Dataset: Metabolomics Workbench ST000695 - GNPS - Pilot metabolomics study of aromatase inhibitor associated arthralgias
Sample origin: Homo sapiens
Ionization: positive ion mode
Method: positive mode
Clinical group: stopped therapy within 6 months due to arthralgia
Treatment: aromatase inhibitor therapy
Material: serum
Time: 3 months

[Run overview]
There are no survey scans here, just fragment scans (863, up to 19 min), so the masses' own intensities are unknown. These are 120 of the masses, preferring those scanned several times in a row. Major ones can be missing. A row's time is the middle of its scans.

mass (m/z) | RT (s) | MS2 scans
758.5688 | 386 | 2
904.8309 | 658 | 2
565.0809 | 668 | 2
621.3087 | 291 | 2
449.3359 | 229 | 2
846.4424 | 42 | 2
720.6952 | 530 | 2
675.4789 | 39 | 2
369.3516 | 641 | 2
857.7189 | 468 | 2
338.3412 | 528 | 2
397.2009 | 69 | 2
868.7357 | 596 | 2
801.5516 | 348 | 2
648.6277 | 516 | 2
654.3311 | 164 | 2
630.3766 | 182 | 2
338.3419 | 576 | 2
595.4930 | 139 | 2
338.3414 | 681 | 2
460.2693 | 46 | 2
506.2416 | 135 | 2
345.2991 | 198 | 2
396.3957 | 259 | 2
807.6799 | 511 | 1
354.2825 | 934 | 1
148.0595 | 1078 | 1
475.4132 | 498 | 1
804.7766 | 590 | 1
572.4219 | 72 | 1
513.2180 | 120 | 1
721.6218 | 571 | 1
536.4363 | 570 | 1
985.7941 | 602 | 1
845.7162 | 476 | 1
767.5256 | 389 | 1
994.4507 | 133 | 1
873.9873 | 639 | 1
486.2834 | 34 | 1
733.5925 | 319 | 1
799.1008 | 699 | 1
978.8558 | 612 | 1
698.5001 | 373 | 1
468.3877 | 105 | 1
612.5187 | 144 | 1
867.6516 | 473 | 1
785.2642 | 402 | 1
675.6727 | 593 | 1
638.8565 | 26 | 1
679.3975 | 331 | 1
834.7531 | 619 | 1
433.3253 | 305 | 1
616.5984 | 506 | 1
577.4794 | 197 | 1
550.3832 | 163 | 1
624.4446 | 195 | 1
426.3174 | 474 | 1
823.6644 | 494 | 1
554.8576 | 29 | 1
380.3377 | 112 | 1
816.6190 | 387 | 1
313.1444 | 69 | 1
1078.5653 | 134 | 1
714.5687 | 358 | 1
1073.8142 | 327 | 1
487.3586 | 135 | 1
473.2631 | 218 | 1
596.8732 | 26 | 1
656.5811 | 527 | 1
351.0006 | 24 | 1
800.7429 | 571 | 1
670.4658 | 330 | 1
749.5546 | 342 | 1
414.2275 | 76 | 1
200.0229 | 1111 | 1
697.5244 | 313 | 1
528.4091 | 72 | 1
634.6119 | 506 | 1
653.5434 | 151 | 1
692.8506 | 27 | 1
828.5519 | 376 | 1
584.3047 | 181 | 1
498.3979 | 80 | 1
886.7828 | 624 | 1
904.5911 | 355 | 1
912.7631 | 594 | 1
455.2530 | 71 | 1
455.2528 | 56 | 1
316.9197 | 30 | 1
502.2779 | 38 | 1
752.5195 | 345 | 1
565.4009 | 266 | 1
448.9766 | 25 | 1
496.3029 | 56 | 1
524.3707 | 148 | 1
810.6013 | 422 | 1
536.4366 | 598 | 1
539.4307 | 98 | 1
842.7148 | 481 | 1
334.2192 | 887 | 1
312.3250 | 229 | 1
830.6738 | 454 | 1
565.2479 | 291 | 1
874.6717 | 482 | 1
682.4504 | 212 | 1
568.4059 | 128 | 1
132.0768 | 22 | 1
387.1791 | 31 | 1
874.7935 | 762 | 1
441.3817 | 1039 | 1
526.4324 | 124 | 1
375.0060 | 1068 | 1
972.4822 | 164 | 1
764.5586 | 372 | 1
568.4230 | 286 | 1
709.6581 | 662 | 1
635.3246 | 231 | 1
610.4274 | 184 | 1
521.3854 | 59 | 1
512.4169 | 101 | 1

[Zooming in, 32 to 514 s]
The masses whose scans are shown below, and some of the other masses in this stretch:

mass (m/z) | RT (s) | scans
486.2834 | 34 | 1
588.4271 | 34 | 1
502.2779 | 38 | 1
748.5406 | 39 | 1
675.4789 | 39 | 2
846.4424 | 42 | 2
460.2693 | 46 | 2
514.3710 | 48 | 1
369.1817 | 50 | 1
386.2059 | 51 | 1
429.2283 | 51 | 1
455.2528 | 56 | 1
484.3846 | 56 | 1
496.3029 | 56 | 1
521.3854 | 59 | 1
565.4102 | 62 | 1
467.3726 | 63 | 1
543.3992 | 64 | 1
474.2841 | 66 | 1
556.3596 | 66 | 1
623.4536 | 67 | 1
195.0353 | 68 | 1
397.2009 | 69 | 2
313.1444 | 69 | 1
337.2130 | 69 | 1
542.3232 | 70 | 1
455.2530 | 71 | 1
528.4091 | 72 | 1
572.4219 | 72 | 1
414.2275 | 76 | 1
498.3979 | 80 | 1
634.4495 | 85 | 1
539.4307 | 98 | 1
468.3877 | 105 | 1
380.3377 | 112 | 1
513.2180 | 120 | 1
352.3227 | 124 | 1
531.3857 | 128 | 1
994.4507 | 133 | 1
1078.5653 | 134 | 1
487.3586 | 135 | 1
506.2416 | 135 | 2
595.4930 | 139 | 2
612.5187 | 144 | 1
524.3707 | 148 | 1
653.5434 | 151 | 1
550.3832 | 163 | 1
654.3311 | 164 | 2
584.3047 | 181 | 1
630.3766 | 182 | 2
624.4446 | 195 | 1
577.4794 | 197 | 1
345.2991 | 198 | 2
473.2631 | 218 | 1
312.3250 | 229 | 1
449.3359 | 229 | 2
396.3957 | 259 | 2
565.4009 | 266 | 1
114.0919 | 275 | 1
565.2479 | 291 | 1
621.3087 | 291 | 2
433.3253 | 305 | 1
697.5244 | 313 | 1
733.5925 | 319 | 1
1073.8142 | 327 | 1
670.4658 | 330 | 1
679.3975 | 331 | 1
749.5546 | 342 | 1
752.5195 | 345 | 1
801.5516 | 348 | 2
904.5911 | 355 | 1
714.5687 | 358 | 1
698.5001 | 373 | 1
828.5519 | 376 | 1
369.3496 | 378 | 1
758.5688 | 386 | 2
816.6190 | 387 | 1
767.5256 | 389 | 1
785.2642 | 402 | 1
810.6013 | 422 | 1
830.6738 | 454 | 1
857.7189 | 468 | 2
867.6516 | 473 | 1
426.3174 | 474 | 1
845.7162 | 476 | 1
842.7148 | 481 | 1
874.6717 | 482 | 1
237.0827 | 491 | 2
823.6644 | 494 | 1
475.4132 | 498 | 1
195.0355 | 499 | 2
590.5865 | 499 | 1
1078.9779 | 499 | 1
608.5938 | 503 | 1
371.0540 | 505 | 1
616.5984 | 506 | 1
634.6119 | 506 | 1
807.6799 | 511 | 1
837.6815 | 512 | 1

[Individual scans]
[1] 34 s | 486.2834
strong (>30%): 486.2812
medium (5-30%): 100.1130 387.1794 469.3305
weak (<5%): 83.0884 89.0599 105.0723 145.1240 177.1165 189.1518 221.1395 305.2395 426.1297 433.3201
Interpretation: By mass alone: 145.1240 C8H17O2+, 100.1130 C6H14N+, 89.0599 C4H9O2+. No confident formula. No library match.

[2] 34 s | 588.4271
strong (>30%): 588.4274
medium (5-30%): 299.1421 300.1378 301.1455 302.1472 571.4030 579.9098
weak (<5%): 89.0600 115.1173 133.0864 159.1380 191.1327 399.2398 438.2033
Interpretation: Mass differences fit NH3 to 571.4030. By mass alone: 89.0600 C4H9O2+. No confident formula. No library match.

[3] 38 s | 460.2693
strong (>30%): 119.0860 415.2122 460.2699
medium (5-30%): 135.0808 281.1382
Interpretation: Best ion formula, uncertain: C26H38NO6+. Confidence 0.59.
Assigned peaks: 460.2699 C26H38NO6+ precursor; 415.2122 C24H31O6+; 281.1382 C15H21O5+; 135.0808 C9H11O+; 119.0860 C9H11+

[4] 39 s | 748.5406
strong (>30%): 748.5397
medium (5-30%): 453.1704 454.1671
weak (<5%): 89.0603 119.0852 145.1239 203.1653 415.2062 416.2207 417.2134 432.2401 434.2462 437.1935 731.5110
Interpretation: By mass alone: 145.1239 C8H17O2+, 89.0603 C4H9O2+. No confident formula. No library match.

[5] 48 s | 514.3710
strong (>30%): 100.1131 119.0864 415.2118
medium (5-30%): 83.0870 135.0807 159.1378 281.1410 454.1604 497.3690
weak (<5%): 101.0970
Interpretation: By mass alone: 119.0864 C9H11+, 100.1131 C6H14N+, 83.0870 C6H11+. No confident formula. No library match.

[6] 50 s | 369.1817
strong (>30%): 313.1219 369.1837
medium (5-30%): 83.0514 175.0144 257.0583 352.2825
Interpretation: Best ion formula, uncertain: C21H25N2O4+. Confidence 0.73.
Assigned peaks: 369.1837 C21H25N2O4+ precursor; 313.1219 C17H17N2O4+; 257.0583 C13H9N2O4+

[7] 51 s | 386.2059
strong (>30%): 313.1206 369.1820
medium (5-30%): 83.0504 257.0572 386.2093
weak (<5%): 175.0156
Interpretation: Best ion formula, uncertain: C19H33NO5P+. Confidence 0.57.
Assigned peaks: 386.2093 C19H33NO5P+ precursor; 369.1820 C19H30O5P+; 313.1206 C15H22O5P+; 257.0572 C11H14O5P+; 175.0156 C6H8O4P+; 83.0504 C5H7O+

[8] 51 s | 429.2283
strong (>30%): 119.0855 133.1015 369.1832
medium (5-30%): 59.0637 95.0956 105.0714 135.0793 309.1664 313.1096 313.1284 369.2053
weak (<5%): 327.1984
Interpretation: By mass alone: 133.1015 C10H13+, 105.0714 C8H9+. No confident formula. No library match.

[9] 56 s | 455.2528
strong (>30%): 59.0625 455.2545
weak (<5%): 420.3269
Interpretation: Composition C26H35N2O5+; not identified further. This ion alone may not settle the call.

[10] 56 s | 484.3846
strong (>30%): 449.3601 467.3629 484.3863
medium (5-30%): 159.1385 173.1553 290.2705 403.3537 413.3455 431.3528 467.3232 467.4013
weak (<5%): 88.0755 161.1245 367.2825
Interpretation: Mass differences fit NH3 to 467.3629. By mass alone: 173.1553 C10H21O2+, 88.0755 C4H10NO+. No confident formula. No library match.

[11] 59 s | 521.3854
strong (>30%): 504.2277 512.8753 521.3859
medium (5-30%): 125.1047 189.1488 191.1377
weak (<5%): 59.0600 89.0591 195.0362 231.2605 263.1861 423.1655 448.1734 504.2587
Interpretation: By mass alone: 89.0591 C4H9O2+, 59.0600 C2H7N2+. No confident formula. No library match.

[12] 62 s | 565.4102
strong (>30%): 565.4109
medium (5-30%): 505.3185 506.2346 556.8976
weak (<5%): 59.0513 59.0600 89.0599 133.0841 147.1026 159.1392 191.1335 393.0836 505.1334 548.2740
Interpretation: By mass alone: 89.0599 C4H9O2+, 59.0600 C2H7N2+. No confident formula. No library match.

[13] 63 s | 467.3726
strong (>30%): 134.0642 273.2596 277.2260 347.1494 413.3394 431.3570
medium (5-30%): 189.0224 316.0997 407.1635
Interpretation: Best ion formula, uncertain: C28H51O5+.

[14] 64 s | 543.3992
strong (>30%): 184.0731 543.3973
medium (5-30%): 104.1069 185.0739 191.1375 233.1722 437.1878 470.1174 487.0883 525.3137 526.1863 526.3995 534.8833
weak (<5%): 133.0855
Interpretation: By mass alone: 104.1069 C5H14NO+. No confident formula. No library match.

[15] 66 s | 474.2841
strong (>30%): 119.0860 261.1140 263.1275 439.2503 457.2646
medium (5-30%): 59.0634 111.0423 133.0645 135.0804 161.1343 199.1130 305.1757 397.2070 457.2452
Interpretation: Best ion formula, uncertain: C27H40NO6+. Confidence 0.61.
Assigned peaks: 439.2503 C27H35O5+; 305.1757 C18H25O4+; 263.1275 C15H19O4+; 261.1140 C15H17O4+; 199.1130 C14H15O+; 161.1343 C12H17+; 135.0804 C9H11O+; 133.0645 C9H9O+; 119.0860 C9H11+

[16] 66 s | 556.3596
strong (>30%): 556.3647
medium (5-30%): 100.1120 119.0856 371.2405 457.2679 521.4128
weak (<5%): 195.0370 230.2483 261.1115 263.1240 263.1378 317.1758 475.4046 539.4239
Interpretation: By mass alone: 119.0856 C9H11+, 100.1120 C6H14N+. No confident formula. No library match.

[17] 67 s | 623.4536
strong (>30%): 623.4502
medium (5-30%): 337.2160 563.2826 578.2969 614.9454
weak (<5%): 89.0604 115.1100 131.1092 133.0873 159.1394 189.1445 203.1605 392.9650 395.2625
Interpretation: By mass alone: 159.1394 C9H19O2+, 89.0604 C4H9O2+. No confident formula. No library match.

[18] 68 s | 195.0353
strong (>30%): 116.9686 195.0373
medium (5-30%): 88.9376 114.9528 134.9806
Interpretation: Reads as inorganic or metal-containing ion. Confidence 0.80.

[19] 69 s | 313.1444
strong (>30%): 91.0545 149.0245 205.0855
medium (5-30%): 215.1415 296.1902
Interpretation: By mass alone: 91.0545 C7H7+. Tentative formulas, best first: C19H21O4+, score 0.25. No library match.

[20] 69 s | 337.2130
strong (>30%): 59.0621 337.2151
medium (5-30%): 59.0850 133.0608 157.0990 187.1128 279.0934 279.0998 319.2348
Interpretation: Composition C18H34KO3+; not identified further. This ion alone may not settle the call.

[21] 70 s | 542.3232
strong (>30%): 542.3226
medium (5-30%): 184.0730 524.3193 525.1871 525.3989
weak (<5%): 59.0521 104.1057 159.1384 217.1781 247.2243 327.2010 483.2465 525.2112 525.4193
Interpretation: Probably LPC 20:5, C28H48NO7P, as [M+H]+. A better scan would help confirm this. Confidence 0.72.
Assigned peaks: 542.3226 C28H49NO7P+ precursor; 524.3193 C28H47NO6P+; 184.0730 C5H15NO4P+; 159.1384 C9H19O2+

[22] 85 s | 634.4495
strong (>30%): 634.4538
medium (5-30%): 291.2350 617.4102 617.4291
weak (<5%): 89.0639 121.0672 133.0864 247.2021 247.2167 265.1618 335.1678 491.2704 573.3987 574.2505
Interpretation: [M+NH4]+ of C33H60O10, probably Nonoxynol-9, CCCCCCCCCc1ccc(OCCOCCOCCOCCOCCOCCOCCOCCOCCO)cc1. Confidence 0.83. Likely class: Phenol ethers.
Ranked candidates for C33H60O10 [M+NH4]+: Nonoxynol-9, CCCCCCCCCc1ccc(OCCOCCOCCOCCOCCOCCOCCOCCOCCO)cc1, p=0.83; CCCCCCCCCc1ccccc1OCCOCCOCCOCCOCCOCCOCCOCCOCCO, p=0.04; CCC(C)CC(C)(CC)c1ccc(OCCOCCOCCOCCOCCOCCOCCOCCOCCO)cc1, p=0.03; none of these, p=0.10
Assigned peaks: 634.4538 C33H64NO10+ precursor; 617.4291 C33H61O10+; 573.3987 C31H57O9+ from *OCCOCCOCCOCCOCCOCCOCCOCCOc1ccc(CCCCCCCCC)cc1; 291.2350 C19H31O2+ from *CCOCCOc1ccc(CCCCCCCCC)cc1; 265.1618 C19H21O+; 133.0864 C6H13O3+ from *CCOCCOCCO

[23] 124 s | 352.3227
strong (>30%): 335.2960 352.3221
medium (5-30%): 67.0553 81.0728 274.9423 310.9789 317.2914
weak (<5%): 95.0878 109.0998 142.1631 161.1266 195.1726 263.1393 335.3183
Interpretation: Best ion formula, uncertain: C22H42NO2+. A better scan would help confirm this. Confidence 0.78.
Assigned peaks: 352.3221 C22H42NO2+ precursor; 335.2960 C22H39O2+; 67.0553 C5H7+

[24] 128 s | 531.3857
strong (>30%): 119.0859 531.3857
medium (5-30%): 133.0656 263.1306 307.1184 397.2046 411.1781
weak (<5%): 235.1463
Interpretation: Ion C27H56NaO8+, likely [M+Na]+ of C27H56O8; structure open. Confidence 0.84. Likely class: Organooxygen compounds. This ion alone may not settle the call.
Assigned peaks: 531.3857 C27H56NaO8+ precursor; 133.0656 C9H9O+; 119.0859 C9H11+

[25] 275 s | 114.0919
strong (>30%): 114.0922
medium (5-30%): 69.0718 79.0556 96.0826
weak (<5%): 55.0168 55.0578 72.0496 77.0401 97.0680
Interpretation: Mass differences fit H2O to 96.0826, H2O + NH3 to 79.0556, CH3NO to 69.0718. By mass alone: 55.0168 C3H3O+. No confident formula. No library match.

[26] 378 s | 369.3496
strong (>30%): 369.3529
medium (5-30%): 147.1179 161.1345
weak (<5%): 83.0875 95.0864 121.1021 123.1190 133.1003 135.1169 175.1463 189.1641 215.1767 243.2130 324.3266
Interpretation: Tentatively Cholesterol, CC(C)CCCC(C)C1CCC2C3CC=C4CC(O)CCC4(C)C3CCC12C (C27H46O, [M+H-H2O]+). Confidence 0.58. Likely class: Steroids and steroid derivatives.
Ranked candidates for C27H46O [M+H-H2O]+: Cholesterol, CC(C)CCCC(C)C1CCC2C3CC=C4CC(O)CCC4(C)C3CCC12C, p=0.58; none of these, p=0.42
Assigned peaks: 369.3529 C27H45+ precursor; 243.2130 C18H27+; 189.1641 C14H21+; 147.1179 C11H15+; 135.1169 C10H15+; 121.1021 C9H13+; 95.0864 C7H11+

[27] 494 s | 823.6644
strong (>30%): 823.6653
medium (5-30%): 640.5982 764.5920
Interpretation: [M+Na]+ of SM 41:1;O2, C46H93N2O6P. Confidence 0.95.
Assigned peaks: 823.6653 C46H93N2NaO6P+ precursor; 764.5920 C43H84NNaO6P+

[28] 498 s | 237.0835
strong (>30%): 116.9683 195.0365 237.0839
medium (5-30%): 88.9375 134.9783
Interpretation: Reads as inorganic or metal-containing ion. Confidence 0.93.

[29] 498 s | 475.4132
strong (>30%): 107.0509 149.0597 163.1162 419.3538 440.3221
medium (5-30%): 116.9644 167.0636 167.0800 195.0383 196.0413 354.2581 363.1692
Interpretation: Best ion formula, uncertain: C31H55O3+. A better scan would help confirm this.

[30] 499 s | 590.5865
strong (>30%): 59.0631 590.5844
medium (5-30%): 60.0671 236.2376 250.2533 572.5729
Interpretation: Best ion formula, uncertain: C39H76NO2+.

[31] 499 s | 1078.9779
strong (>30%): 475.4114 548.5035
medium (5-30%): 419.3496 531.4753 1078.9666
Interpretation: Best ion formula, uncertain: C70H128NO6+. This ion alone may not settle the call. Much of the strong signal is not assigned to this ion.

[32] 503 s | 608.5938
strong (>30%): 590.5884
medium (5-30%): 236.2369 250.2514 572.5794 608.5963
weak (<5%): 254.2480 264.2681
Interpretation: Tentatively the lipid Cer 39:1;O2 (C39H77NO3, [M+H]+). Confidence 0.62.
Assigned peaks: 608.5963 C39H78NO3+ precursor; 590.5884 C39H76NO2+; 572.5794 C39H74NO+; 264.2681 C18H34N+; 254.2480 C16H32NO+; 236.2369 C16H30N+

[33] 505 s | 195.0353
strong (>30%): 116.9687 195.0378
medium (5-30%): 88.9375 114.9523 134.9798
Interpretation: Reads as inorganic or metal-containing ion. Confidence 0.80.

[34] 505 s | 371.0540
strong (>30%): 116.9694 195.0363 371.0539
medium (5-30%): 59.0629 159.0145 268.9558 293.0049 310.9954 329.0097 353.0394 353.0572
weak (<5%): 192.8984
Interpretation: Reads as metal adduct ion. Confidence 0.78.

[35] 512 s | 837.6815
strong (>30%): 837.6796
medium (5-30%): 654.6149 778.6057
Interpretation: Probably SM 42:1;O2, C47H95N2O6P, as [M+Na]+. Confidence 0.86.
Assigned peaks: 837.6796 C47H95N2NaO6P+ precursor; 778.6057 C44H86NNaO6P+

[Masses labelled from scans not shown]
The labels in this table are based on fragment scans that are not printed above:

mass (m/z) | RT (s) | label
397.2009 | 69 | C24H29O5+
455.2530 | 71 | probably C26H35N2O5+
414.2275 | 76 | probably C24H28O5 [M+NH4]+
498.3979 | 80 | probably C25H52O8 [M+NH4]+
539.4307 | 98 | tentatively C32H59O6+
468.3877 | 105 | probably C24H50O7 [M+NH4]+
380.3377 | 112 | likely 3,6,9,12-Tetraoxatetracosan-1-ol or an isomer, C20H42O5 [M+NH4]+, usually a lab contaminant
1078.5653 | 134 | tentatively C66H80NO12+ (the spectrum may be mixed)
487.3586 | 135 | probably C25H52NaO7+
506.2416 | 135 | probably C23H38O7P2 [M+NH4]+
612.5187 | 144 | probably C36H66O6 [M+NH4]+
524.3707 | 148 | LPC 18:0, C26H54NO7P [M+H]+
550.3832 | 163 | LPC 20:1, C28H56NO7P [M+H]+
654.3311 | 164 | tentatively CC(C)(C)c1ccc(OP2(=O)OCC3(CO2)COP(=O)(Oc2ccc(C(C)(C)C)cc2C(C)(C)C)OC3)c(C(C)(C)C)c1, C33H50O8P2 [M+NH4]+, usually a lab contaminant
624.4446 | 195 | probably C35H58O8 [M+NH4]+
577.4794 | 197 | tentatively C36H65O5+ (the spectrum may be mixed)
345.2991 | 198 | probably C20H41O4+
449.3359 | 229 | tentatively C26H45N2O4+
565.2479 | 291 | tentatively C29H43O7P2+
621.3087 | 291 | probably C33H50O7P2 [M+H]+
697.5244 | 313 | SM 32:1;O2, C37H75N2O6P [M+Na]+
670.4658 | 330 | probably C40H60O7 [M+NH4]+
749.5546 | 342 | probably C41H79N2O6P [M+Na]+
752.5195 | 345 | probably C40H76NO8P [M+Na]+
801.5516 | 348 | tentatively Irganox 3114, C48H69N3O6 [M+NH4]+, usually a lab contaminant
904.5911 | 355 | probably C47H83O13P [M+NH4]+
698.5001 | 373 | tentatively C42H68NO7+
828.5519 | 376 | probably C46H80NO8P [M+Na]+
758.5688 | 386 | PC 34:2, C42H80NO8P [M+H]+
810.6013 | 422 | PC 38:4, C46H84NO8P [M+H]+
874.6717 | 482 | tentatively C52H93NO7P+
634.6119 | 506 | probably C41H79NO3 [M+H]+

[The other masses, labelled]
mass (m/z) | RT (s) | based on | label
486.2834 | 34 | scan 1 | unknown
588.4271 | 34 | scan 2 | unknown
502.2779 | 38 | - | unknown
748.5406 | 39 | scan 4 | unknown
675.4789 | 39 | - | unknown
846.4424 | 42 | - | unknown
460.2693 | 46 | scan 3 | tentatively C26H38NO6+
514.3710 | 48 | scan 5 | unknown
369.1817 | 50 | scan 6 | tentatively C21H25N2O4+
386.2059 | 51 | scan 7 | tentatively C19H33NO5P+
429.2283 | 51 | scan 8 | unknown
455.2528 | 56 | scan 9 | probably C26H35N2O5+
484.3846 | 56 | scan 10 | unknown
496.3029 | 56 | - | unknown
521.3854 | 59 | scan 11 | unknown
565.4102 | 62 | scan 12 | unknown
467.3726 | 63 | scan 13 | tentatively C28H51O5+
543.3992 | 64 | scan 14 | unknown
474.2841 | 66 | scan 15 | tentatively C27H40NO6+
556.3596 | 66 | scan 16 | unknown
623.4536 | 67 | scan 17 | unknown
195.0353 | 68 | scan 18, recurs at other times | probably an inorganic or metal-containing ion (perhaps background, or a peak's tail)
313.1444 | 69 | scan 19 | unknown
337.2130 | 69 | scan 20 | probably C18H34KO3+
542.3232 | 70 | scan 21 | likely LPC 20:5, C28H48NO7P [M+H]+
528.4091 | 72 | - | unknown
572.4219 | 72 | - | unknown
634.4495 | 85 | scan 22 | likely Nonoxynol-9, C33H60O10 [M+NH4]+, usually a lab contaminant
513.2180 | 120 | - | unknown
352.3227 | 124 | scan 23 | tentatively C22H42NO2+
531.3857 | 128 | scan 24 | probably C27H56O8 [M+Na]+
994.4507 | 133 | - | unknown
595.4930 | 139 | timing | probably [M+H]+ of the molecule that gives 612.5187 (C36H66O6)
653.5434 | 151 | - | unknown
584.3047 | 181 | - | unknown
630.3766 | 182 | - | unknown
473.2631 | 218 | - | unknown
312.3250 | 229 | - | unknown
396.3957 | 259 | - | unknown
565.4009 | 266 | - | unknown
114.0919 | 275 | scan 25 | unknown
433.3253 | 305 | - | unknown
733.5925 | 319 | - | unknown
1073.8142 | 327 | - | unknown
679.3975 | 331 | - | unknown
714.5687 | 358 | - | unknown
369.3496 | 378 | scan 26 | tentatively Cholesterol, C27H46O [M+H-H2O]+
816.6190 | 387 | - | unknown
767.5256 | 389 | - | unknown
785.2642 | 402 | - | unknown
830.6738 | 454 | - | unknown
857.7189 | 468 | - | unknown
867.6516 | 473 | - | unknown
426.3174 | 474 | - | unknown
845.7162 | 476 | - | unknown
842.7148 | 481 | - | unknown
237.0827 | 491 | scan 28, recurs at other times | probably an inorganic or metal-containing ion (perhaps background, or a peak's tail)
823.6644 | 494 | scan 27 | SM 41:1;O2, C46H93N2O6P [M+Na]+
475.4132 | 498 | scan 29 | tentatively C31H55O3+
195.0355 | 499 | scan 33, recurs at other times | probably an inorganic or metal-containing ion (perhaps background, or a peak's tail)
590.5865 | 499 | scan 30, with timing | probably [M+H-H2O]+ of the molecule that gives 608.5938 (tentatively Cer 39:1;O2)
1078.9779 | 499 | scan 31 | tentatively C70H128NO6+ (the spectrum may be mixed)
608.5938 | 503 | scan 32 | tentatively Cer 39:1;O2, C39H77NO3 [M+H]+
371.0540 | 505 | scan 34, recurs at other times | probably a metal adduct ion (perhaps background, or a peak's tail)
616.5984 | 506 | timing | probably [M+H-H2O]+ of the molecule that gives 634.6119 (C41H79NO3)
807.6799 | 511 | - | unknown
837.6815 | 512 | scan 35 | likely SM 42:1;O2, C47H95N2O6P [M+Na]+

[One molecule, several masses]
- At 144 s, 2 masses probably come from one molecule, C36H66O6: 612.5187 [M+NH4]+ and 595.4930 [M+H]+.
- At 503 s, 2 masses probably come from one molecule, tentatively Cer 39:1;O2 (C39H77NO3): 608.5938 [M+H]+ and 590.5865 [M+H-H2O]+.
- At 506 s, 2 masses probably come from one molecule, C41H79NO3: 634.6119 [M+H]+ and 616.5984 [M+H-H2O]+.